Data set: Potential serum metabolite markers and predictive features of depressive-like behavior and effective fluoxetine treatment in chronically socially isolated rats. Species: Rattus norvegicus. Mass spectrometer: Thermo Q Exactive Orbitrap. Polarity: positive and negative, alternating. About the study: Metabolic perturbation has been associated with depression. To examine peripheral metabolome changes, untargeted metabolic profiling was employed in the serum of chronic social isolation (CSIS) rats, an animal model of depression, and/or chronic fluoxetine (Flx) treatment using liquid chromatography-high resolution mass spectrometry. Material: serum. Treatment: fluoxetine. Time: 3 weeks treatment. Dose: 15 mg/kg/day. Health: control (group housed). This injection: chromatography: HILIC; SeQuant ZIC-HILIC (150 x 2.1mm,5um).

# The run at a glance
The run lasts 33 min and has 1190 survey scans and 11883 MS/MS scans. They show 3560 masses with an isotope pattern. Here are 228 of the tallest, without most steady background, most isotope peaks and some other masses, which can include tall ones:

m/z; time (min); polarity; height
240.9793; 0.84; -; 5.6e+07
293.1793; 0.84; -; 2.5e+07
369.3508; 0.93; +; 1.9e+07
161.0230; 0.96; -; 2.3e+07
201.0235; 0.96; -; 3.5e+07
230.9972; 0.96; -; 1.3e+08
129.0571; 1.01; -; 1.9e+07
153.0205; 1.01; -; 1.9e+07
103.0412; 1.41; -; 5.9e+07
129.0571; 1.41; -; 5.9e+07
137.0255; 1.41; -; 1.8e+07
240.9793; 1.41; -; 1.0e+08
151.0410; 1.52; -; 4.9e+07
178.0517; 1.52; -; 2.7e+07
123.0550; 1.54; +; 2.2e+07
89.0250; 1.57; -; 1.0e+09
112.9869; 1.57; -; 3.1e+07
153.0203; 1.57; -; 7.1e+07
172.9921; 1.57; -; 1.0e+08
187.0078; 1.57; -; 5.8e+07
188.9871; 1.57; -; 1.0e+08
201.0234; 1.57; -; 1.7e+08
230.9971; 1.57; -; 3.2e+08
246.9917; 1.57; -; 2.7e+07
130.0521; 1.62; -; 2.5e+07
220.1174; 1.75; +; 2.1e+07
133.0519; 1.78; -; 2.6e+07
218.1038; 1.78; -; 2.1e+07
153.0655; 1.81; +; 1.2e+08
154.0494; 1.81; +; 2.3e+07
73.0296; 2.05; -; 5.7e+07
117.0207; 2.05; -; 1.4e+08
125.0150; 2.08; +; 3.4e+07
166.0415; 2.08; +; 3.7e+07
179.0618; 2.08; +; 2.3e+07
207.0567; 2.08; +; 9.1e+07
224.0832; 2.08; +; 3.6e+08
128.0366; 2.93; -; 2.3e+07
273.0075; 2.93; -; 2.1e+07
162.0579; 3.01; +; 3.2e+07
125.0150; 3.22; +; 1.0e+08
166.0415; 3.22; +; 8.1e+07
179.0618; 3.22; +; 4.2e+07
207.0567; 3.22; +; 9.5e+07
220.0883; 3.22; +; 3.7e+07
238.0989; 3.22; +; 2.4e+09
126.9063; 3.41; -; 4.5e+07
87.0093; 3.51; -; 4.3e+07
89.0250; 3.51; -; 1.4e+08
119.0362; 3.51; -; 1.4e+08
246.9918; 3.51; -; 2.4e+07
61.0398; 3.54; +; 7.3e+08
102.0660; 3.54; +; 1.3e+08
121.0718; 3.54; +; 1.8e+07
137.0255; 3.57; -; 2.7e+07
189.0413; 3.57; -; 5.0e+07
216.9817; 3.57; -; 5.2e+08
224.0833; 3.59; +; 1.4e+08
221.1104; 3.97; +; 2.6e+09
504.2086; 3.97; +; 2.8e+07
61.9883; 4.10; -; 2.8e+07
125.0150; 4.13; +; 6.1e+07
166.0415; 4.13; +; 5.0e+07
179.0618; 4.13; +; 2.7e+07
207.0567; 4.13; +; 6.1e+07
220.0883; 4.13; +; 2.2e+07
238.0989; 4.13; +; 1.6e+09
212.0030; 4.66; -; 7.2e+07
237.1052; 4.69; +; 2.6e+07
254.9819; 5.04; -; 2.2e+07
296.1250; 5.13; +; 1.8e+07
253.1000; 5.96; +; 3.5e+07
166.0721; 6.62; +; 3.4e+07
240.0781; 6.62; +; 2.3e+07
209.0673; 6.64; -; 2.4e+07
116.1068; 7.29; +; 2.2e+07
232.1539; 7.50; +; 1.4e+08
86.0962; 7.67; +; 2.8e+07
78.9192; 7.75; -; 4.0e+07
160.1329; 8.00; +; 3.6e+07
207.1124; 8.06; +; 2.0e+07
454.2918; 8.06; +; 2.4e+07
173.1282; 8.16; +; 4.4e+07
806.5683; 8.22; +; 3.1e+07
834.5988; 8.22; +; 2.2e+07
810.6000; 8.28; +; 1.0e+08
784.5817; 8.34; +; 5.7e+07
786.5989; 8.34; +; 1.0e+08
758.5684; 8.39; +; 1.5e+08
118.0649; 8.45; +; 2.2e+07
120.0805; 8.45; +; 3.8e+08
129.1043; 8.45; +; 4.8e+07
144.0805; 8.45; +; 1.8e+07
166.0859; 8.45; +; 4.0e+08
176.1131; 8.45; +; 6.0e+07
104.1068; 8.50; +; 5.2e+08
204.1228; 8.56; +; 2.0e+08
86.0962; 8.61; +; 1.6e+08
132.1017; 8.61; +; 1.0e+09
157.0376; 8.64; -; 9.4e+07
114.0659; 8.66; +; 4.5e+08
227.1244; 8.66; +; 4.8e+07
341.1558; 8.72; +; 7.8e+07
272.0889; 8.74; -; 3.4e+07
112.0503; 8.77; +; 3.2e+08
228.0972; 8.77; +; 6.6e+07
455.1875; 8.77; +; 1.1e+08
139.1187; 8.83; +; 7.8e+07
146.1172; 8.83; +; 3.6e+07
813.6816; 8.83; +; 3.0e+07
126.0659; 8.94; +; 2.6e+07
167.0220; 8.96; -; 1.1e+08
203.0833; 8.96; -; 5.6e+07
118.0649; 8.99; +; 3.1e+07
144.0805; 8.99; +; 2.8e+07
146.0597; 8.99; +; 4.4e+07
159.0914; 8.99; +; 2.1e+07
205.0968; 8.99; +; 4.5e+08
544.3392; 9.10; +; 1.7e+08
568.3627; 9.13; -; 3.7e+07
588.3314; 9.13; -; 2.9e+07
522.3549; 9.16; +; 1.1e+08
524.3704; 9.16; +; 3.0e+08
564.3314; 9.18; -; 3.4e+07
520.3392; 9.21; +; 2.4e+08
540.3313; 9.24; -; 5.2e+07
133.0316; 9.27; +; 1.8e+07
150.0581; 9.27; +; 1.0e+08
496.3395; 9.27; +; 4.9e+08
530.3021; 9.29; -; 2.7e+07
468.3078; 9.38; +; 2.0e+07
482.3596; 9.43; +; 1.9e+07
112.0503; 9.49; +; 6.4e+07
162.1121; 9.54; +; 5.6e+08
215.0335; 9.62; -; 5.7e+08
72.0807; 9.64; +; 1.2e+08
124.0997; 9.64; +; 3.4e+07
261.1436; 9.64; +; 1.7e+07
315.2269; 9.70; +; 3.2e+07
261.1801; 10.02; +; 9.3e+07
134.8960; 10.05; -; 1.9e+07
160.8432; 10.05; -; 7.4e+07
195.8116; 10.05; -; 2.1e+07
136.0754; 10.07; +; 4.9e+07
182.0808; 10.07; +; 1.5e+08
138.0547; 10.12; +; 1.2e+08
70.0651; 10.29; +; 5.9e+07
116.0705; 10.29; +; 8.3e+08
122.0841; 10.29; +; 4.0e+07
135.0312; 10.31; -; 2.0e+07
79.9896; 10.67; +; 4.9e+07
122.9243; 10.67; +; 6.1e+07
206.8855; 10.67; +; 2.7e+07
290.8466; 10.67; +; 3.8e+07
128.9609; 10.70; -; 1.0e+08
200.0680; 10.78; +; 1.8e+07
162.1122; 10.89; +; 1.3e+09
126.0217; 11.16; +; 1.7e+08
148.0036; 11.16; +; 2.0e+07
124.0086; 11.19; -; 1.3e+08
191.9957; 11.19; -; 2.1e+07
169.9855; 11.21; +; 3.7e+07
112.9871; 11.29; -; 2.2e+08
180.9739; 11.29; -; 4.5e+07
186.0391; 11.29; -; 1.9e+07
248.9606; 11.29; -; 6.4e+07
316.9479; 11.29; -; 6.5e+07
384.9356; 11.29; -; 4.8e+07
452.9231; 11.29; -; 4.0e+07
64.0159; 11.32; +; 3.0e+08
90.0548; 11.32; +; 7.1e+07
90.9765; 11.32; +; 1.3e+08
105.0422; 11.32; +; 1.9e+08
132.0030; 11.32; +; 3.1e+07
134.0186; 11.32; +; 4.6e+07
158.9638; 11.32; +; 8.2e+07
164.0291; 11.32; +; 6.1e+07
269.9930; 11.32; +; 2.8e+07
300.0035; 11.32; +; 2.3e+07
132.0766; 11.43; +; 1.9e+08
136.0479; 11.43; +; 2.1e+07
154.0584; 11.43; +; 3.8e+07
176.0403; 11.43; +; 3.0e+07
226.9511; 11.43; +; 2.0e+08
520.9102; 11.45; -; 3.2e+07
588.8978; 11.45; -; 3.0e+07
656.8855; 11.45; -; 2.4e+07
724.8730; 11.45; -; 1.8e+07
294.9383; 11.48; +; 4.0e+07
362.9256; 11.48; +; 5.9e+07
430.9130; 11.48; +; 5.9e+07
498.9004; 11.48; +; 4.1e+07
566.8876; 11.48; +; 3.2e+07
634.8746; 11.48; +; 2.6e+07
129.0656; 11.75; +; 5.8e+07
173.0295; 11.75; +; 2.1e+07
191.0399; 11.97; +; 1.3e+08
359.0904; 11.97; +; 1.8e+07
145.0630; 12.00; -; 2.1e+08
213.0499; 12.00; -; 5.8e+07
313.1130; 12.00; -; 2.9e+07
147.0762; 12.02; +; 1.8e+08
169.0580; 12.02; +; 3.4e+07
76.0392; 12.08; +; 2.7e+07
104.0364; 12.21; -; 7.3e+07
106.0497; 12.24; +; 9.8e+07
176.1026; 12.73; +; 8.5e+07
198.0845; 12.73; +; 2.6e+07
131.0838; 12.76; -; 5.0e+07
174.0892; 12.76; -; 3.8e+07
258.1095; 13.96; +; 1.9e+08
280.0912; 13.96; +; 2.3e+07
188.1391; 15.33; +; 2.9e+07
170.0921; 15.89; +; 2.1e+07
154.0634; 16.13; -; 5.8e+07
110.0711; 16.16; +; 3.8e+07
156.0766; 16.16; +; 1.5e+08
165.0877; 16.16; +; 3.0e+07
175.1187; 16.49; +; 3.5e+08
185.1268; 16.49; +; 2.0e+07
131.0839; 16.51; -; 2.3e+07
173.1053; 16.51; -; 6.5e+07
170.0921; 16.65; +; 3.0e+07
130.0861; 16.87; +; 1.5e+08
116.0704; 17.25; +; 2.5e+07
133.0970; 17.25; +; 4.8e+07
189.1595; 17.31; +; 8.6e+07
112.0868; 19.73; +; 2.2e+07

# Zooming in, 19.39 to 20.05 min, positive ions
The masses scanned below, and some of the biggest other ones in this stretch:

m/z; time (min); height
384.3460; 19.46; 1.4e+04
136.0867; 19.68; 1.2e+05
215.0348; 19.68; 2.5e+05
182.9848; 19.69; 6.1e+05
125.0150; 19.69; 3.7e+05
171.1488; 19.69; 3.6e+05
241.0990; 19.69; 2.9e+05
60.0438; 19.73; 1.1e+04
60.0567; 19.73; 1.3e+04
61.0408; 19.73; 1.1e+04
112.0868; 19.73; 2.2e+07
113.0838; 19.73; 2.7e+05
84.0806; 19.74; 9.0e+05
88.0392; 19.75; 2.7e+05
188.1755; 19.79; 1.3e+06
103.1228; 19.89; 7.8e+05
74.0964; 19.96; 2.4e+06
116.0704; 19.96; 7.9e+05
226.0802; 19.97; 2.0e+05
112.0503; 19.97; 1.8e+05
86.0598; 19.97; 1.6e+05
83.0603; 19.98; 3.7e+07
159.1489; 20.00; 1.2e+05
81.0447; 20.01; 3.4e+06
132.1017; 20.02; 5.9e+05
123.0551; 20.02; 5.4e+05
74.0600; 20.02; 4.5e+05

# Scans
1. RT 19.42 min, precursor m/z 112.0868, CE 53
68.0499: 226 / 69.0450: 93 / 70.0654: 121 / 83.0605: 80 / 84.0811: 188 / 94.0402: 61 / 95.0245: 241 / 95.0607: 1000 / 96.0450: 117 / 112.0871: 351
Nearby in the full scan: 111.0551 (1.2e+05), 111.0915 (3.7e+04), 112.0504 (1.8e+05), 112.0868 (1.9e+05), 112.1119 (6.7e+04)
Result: Losses from the precursor: NH3 to 95.0607. C5H10N3+; most likely C5H9N3 as [M+H]+. No structure assigned. The spectrum may be mixed.
Chance of each structure for C5H9N3 [M+H]+:
Histamine, NCCc1c[nH]cn1 0.31
2,5-dihydropyrrole-1-carboximidamide, N=C(N)N1CC=CC1 0.13
other 0.56

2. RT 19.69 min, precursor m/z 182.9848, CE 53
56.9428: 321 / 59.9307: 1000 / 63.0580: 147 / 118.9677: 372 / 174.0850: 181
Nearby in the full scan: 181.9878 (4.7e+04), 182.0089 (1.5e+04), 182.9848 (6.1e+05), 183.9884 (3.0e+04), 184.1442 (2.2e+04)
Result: Reads as inorganic or metal-containing ion.

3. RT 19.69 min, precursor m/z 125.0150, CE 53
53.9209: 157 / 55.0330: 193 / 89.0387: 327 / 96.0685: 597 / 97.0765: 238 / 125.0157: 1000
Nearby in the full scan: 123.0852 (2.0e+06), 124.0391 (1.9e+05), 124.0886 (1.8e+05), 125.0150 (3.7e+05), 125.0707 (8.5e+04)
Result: Losses from the precursor: HCl to 89.0387. Ion formula C7H6Cl+; adduct and structure open. A better scan would help confirm this.

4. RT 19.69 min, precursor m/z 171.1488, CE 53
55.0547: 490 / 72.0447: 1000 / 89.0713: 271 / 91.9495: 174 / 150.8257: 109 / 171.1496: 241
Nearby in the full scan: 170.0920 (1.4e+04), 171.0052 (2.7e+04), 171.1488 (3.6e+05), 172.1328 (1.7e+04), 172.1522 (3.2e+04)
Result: C9H19N2O+; most likely C9H18N2O as [M+H]+. No structure assigned. Class: Organic carbonic acids and derivatives.
Chance of each structure for C9H18N2O [M+H]+:
3-Cyclohexyl-1,1-dimethylurea, CN(C)C(=O)NC1CCCCC1 0.28
1-Cyclohexyl-3-ethylurea, CCNC(=O)NC1CCCCC1 0.07
other 0.65

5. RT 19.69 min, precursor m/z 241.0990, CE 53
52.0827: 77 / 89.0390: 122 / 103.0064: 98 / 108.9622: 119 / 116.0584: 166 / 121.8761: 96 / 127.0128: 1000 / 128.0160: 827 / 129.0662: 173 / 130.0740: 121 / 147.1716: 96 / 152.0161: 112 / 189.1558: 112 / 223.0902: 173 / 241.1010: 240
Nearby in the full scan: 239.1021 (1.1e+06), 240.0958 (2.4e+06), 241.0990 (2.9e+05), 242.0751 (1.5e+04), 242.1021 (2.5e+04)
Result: Losses from the precursor: H2O to 223.0902. Formula: undetermined. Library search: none.

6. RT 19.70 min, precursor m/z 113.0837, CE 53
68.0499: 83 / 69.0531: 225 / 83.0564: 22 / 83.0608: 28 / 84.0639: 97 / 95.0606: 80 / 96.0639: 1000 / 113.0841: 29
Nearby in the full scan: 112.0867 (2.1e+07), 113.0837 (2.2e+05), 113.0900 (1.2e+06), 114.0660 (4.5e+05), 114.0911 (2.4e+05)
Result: Formula: undetermined. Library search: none. The spectrum may be mixed.

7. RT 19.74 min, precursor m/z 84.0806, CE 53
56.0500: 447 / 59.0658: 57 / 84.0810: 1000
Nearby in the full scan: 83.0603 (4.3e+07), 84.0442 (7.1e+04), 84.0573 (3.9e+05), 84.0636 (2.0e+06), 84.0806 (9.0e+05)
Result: Losses from the precursor: C2H4 to 56.0500. C5H10N+; most likely C5H9N as [M+H]+. No structure assigned. A better scan would help confirm this. The spectrum may be mixed.
Chance of each structure for C5H9N [M+H]+:
Pentanenitrile, CCCCC#N 0.35
2-methyl-1-azabicyclo[1.1.1]pentane, CC1C2CN1C2 0.13
2-Methylbutyronitrile, CCC(C)C#N 0.08
other 0.44

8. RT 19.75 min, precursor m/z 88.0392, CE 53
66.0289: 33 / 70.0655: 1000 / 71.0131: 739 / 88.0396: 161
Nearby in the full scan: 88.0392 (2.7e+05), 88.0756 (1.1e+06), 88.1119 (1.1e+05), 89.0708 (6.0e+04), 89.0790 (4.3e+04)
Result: Losses from the precursor: NH3 to 71.0131. Ion formula C3H6NO2+; adduct and structure open. The spectrum may be mixed.

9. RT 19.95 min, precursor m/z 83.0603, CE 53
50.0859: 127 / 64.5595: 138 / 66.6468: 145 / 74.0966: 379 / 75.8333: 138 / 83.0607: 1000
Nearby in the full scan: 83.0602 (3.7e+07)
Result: Ion formula C4H7N2+; adduct and structure open. A better scan would help confirm this.

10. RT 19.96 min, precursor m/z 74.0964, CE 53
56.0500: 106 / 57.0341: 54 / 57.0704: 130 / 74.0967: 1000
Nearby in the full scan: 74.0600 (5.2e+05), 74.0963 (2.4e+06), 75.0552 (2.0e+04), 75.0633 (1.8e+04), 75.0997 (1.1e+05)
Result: Losses from the precursor: NH3 to 57.0704. Ion formula C4H12N+; adduct and structure open.

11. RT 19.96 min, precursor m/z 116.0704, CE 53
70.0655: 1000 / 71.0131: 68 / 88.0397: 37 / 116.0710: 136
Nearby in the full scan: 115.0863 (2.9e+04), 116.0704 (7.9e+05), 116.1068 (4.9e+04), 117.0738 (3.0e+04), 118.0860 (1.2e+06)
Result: Losses from the precursor: CH2O2 to 70.0655. [M+H]+ of C5H9NO2; best candidate, uncertain: Proline, O=C(O)C1CCCN1. Class: Carboxylic acids and derivatives.
Chance of each structure for C5H9NO2 [M+H]+:
Proline, O=C(O)C1CCCN1 0.59
other 0.41

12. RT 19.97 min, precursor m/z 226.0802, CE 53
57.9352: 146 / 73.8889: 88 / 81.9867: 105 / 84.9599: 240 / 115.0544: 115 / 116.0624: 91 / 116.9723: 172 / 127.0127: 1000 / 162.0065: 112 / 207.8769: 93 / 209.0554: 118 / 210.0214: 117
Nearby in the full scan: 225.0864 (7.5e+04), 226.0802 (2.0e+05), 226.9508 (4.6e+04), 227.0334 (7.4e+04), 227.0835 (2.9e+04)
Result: Losses from the precursor: NH3 to 209.0554. Tentative composition C12H15ClNO+. What was isolated is the M+2 isotope of that ion.

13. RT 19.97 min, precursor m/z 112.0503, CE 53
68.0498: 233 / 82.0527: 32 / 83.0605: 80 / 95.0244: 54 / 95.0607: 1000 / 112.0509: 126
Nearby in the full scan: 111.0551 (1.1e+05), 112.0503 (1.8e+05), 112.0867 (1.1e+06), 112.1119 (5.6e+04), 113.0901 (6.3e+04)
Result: Ion formula C4H6N3O+; adduct and structure open. Much of the strong signal is not assigned to this ion. The spectrum may be mixed.

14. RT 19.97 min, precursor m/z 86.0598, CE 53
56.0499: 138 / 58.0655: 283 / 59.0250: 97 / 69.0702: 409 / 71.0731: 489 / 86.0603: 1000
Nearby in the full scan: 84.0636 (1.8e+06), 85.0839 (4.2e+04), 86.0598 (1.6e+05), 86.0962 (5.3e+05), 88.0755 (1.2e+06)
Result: Losses from the precursor: CO to 58.0655. Assigned product ions: 58.0655 C3H8N+, 56.0499 C3H6N+. C4H8NO+; most likely C4H7NO as [M+H]+. No structure assigned. The spectrum may be mixed.

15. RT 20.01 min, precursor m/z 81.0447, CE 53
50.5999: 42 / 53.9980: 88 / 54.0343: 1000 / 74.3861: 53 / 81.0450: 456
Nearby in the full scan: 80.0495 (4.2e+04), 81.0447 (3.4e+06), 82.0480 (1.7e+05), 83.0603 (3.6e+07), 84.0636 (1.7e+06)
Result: Losses from the precursor: HCN to 54.0343. C4H5N2+; most likely C4H4N2 as [M+H]+. No structure assigned.
Chance of each structure for C4H4N2 [M+H]+:
Pyrimidine, c1cncnc1 0.29
Pyridazine, c1ccnnc1 0.07
Pyrazine, c1cnccn1 0.07
other 0.57

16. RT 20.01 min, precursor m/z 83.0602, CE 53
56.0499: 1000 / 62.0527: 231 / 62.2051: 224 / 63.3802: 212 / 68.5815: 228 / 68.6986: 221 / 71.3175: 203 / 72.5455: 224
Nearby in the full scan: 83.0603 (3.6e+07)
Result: Losses from the precursor: HCN to 56.0499. Ion formula C4H7N2+; adduct and structure open. A better scan would help confirm this. Much of the strong signal is not assigned to this ion.

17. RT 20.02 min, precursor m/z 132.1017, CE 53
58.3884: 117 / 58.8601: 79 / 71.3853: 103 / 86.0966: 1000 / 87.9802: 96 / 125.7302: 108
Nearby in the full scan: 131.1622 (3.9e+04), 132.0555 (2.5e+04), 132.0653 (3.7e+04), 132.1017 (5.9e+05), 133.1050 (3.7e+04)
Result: Losses from the precursor: CH2O2 to 86.0966. Ion formula C6H14NO2+; adduct and structure open. Class: Carboxylic acids and derivatives.
Chance of each structure for C6H13NO2 [M+H]+:
Isoleucine, CCC(C)C(N)C(=O)O 0.06
Leucine, CC(C)CC(N)C(=O)O 0.06
other 0.88

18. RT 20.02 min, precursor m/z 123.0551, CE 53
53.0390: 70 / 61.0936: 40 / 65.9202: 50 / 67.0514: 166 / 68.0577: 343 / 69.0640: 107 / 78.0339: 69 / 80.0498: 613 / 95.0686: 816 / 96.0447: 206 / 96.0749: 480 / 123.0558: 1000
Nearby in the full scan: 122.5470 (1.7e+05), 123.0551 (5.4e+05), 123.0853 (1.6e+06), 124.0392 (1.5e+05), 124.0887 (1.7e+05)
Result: Losses from the precursor: HNCO to 80.0498. Ion formula C6H7N2O+; adduct and structure open. The spectrum may be mixed.

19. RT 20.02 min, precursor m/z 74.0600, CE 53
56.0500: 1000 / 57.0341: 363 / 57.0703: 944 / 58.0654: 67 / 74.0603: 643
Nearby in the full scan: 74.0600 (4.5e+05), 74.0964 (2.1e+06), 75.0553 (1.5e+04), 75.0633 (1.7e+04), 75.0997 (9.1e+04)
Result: Losses from the precursor: NH3 to 57.0341, H2O to 56.0500. C3H8NO+; most likely C3H7NO as [M+H]+. No structure assigned. The spectrum may be mixed.
Chance of each structure for C3H7NO [M+H]+:
Aminoacetone, CC(=O)CN 0.51
other 0.49

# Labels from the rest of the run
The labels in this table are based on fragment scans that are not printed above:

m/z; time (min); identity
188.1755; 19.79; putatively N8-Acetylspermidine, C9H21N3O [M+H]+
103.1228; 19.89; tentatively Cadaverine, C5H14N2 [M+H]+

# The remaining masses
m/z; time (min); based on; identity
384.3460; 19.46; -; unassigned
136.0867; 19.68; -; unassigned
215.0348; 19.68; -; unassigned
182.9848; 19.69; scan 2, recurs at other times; probably an inorganic or metal-containing ion (perhaps background, or a peak's tail)
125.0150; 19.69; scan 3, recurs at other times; probably C7H6Cl+ (perhaps background, or a peak's tail)
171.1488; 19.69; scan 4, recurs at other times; probably C9H18N2O [M+H]+ (perhaps background, or a peak's tail)
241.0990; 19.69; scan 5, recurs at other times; unassigned (perhaps background, or a peak's tail)
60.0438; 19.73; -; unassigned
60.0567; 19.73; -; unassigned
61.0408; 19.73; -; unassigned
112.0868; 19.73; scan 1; probably C5H9N3 [M+H]+ (the spectrum may be mixed)
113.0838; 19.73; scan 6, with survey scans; probably an isotope peak of 112.0868
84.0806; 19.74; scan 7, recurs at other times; probably C5H9N [M+H]+ (the spectrum may be mixed) (perhaps background, or a peak's tail)
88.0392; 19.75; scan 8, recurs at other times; probably C3H6NO2+ (the spectrum may be mixed) (perhaps background, or a peak's tail)
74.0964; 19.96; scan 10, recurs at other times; probably C4H12N+ (perhaps background, or a peak's tail)
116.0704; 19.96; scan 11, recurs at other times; tentatively Proline, C5H9NO2 [M+H]+ (perhaps background, or a peak's tail)
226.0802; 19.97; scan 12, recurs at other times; perhaps an isotope peak of C12H15ClNO+ (perhaps background, or a peak's tail)
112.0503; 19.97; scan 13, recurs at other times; probably C4H6N3O+ (the spectrum may be mixed) (perhaps background, or a peak's tail)
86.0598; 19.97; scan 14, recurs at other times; probably C4H7NO [M+H]+ (the spectrum may be mixed) (perhaps background, or a peak's tail)
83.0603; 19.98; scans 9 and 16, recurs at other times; probably C4H7N2+ (perhaps background, or a peak's tail)
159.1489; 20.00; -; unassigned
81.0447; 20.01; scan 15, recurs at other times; probably C4H4N2 [M+H]+ (perhaps background, or a peak's tail)
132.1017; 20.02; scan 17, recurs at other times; C6H14NO2+ (perhaps background, or a peak's tail)
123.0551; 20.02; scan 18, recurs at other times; probably C6H7N2O+ (the spectrum may be mixed) (perhaps background, or a peak's tail)
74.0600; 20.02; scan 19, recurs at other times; probably C3H7NO [M+H]+ (the spectrum may be mixed) (perhaps background, or a peak's tail)